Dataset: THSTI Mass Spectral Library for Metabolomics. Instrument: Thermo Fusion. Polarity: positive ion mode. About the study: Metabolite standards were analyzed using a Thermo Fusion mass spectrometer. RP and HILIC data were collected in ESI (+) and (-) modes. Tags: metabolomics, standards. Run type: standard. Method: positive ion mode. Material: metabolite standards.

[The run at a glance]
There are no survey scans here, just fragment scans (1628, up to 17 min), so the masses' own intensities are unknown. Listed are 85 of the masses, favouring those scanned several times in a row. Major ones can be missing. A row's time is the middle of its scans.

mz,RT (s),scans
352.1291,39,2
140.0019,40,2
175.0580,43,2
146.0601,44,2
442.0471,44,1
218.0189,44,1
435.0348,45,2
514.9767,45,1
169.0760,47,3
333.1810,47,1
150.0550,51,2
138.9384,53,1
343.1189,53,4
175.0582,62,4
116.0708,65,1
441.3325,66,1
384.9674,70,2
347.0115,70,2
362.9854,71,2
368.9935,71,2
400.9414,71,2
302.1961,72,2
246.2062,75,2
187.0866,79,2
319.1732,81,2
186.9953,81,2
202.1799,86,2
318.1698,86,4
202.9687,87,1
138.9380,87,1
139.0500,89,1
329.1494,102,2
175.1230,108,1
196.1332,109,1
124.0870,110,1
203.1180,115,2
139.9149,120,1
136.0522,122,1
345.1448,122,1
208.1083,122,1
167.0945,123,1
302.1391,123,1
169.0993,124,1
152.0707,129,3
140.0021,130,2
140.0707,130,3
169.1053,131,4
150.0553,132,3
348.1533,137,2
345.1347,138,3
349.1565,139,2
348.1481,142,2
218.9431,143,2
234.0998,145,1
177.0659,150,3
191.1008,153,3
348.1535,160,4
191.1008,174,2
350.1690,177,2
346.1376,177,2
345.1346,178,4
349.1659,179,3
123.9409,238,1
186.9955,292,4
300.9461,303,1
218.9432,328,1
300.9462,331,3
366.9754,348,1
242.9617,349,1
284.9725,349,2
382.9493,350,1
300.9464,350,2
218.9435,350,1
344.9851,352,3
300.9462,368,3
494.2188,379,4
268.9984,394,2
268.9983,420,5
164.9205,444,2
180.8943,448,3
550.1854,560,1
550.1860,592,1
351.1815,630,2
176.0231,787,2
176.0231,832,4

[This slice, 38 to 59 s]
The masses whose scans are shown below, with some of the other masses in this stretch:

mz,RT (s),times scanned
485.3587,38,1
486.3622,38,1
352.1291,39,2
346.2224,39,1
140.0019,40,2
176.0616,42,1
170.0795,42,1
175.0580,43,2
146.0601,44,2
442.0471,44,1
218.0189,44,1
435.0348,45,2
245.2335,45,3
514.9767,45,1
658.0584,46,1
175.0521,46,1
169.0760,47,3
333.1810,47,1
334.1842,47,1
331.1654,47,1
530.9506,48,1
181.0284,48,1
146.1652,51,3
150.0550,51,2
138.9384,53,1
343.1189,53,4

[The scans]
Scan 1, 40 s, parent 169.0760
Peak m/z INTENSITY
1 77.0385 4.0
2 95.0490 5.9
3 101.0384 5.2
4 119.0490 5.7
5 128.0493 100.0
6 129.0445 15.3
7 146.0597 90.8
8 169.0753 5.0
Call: Reads as calcium adduct ion (CaC5H13N4+). (p = 0.74)

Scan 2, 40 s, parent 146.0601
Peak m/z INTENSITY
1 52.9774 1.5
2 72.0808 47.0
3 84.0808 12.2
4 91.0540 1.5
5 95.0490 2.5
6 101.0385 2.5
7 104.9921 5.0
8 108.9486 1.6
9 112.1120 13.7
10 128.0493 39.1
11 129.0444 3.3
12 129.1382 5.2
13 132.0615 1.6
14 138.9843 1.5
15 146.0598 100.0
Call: Ion formula C9H8NO+; adduct and structure open.

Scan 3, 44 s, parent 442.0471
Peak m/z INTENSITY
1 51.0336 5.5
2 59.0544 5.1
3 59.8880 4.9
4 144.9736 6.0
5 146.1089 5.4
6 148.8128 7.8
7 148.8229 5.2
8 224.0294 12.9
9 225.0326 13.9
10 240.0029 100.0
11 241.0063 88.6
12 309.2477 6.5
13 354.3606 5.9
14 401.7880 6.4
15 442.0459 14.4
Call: Ranked ion formulas (unconfirmed): C17H17ClN3O7S+ 0.17. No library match.

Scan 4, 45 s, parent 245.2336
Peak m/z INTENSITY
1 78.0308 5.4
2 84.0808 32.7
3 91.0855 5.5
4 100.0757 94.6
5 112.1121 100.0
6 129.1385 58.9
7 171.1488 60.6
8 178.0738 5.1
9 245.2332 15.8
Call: Level 2: N1-acetylspermine | C12H28N4O | [M+H]+ | CC(=O)NCCCNCCCCNCCCN.
Annotated peaks: 245.2332: precursor | 171.1488: C9H19N2O+ (*CCCCNCCCNC(C)=O) | 129.1385: C7H17N2+ (*CCCCNCCCN) | 112.1121: C7H14N+ loss of C5H15N3O | 100.0757: C5H10NO+ (*CCCNC(C)=O) | 84.0808: C5H10N+ loss of C7H19N3O

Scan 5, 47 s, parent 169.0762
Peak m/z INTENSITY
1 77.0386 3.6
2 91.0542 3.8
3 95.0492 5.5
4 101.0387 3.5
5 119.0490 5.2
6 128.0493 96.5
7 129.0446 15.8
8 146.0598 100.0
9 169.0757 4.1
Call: Reads as calcium adduct ion (CaC5H13N4+). (p = 0.74)

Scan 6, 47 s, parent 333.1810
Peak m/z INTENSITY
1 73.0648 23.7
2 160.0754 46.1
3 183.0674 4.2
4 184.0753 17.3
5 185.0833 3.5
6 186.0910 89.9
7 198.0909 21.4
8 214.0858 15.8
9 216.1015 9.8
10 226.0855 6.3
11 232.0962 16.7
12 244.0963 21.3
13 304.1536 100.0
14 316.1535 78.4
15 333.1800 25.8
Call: C18H25N2O4+; most likely C18H24N2O4 as [M+H]+. No structure assigned. (p = 0.77).
Annotated peaks: 333.1800: precursor | 316.1535: C18H22NO4+ loss of NH3 | 304.1536: C17H22NO4+ loss of CH3N | 244.0963: C14H14NO3+ loss of C4H11NO | 232.0962: C13H14NO3+ loss of C5H11NO | 216.1015: C13H14NO2+ loss of C5H11NO2 | 214.0858: C13H12NO2+ loss of C5H13NO2 | 198.0909: C13H12NO+ loss of C5H13NO3 | 186.0910: C12H12NO+ loss of C6H13NO3 | 184.0753: C12H10NO+ loss of C6H15NO3 | 160.0754: C10H10NO+ loss of C8H15NO3 | 73.0648: C4H9O+

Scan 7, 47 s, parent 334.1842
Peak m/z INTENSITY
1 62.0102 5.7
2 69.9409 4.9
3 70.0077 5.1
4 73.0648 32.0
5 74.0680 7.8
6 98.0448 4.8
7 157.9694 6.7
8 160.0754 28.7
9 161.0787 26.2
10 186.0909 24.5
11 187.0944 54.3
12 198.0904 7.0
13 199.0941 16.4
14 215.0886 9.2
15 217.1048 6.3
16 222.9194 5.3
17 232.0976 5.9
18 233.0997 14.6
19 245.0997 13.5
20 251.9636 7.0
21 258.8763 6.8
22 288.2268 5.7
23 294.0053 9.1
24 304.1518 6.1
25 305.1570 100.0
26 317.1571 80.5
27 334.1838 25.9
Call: Ion formula probably C18H25N2O4+. The selected precursor is its M+1 isotope peak.

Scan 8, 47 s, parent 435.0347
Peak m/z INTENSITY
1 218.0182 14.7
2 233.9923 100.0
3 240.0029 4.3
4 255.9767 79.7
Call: Ranked ion formulas (unconfirmed): C18H16ClN4O3S2+ 0.15. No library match.

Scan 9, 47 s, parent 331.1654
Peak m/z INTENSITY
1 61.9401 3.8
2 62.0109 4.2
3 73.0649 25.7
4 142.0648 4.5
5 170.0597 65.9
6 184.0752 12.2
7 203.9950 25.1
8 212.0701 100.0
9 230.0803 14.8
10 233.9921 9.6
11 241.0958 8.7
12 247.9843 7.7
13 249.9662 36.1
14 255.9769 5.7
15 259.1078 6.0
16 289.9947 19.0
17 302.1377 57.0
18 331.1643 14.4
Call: C18H23N2O4+; most likely C18H22N2O4 as [M+H]+. No structure assigned. (p = 0.78).
Annotated peaks: 331.1643: precursor | 302.1377: C17H20NO4+ loss of CH3N | 259.1078: C14H15N2O3+ loss of C4H8O | 230.0803: C13H12NO3+ loss of C5H11NO | 212.0701: C13H10NO2+ loss of C5H13NO2 | 184.0752: C12H10NO+ loss of C6H13NO3 | 170.0597: C11H8NO+ loss of C7H15NO3 | 142.0648: C10H8N+ loss of C8H15NO4 | 73.0649: C4H9O+

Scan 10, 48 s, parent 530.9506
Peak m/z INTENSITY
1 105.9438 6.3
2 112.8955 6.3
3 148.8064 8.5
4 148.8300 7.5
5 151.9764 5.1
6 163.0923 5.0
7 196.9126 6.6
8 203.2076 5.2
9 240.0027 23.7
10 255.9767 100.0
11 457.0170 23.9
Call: Reads as inorganic or metal-containing ion. (p = 0.65)

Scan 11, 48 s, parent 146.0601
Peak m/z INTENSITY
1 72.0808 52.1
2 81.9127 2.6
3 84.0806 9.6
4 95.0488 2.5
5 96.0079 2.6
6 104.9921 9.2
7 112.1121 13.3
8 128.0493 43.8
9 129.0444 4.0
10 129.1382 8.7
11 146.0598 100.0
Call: Ion formula C9H8NO+; adduct and structure open.

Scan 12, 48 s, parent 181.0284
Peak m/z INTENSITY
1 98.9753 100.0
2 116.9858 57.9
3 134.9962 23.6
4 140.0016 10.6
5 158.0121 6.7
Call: Reads as calcium adduct ion (CaC6H9N2O2+). (p = 0.89)

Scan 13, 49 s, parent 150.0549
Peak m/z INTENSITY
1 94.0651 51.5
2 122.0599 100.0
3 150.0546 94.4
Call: Ion formula C8H8NO2+; adduct and structure open. (p = 1.00). Class: Pyridines and derivatives.
Annotated peaks: 150.0546: precursor | 122.0599: C7H8NO+ loss of CO | 94.0651: C6H8N+ loss of C2O2

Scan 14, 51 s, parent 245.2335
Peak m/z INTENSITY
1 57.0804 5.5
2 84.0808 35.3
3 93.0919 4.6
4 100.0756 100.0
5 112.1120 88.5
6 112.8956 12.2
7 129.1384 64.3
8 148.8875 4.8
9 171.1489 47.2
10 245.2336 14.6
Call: [M+H]+, C12H28N4O, CC(=O)NCCCNCCCCNCCCN, N1-acetylspermine [level 2]. Belongs to Organic acids and derivatives > Carboxylic acids and derivatives.
Annotated peaks: 245.2336: precursor | 171.1489: C9H19N2O+ (*CCCCNCCCNC(C)=O) | 129.1384: C7H17N2+ (*CCCCNCCCN) | 112.1120: C7H14N+ loss of C5H15N3O | 100.0756: C5H10NO+ (*CCCNC(C)=O) | 84.0808: C5H10N+ loss of C7H19N3O

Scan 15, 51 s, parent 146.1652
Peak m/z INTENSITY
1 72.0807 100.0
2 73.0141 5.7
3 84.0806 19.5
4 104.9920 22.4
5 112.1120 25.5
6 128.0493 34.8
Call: Best structure, with high confidence: spermidine, NCCCCNCCCN (C7H19N3, [M+H]+).

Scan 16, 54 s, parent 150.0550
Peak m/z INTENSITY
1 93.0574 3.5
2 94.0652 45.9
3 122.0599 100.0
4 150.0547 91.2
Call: Ion formula C8H8NO2+; adduct and structure open. (p = 1.00). Class: Pyridines and derivatives.
Annotated peaks: 150.0547: precursor | 122.0599: C7H8NO+ loss of CO | 94.0652: C6H8N+ loss of C2O2

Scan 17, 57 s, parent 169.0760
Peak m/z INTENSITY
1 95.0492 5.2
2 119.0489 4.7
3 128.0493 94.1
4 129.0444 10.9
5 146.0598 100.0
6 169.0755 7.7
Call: Reads as calcium adduct ion (CaC5H13N4+). (p = 0.74)

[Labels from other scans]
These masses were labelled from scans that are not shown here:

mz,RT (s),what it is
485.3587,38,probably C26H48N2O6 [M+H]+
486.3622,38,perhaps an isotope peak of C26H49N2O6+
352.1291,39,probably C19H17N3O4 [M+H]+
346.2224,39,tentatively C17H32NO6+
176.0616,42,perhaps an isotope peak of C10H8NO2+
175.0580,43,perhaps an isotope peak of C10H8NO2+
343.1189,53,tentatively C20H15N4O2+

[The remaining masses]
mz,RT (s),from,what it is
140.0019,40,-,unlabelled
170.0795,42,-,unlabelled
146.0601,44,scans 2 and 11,probably C9H8NO+
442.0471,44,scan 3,unlabelled
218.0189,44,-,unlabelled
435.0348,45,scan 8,unlabelled
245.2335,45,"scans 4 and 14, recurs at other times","putatively N1-acetylspermine, C12H28N4O [M+H]+ (perhaps background, or a peak's tail)"
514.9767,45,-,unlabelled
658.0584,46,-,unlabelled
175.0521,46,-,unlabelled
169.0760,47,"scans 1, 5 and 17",probably a calcium adduct ion
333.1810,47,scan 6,probably C18H24N2O4 [M+H]+
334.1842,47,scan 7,perhaps an isotope peak of C18H25N2O4+
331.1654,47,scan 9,probably C18H22N2O4 [M+H]+
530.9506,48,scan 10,probably an inorganic or metal-containing ion
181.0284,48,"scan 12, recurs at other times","probably a calcium adduct ion (perhaps background, or a peak's tail)"
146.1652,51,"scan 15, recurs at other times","likely spermidine, C7H19N3 [M+H]+ (perhaps background, or a peak's tail)"
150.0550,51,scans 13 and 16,C8H8NO2+
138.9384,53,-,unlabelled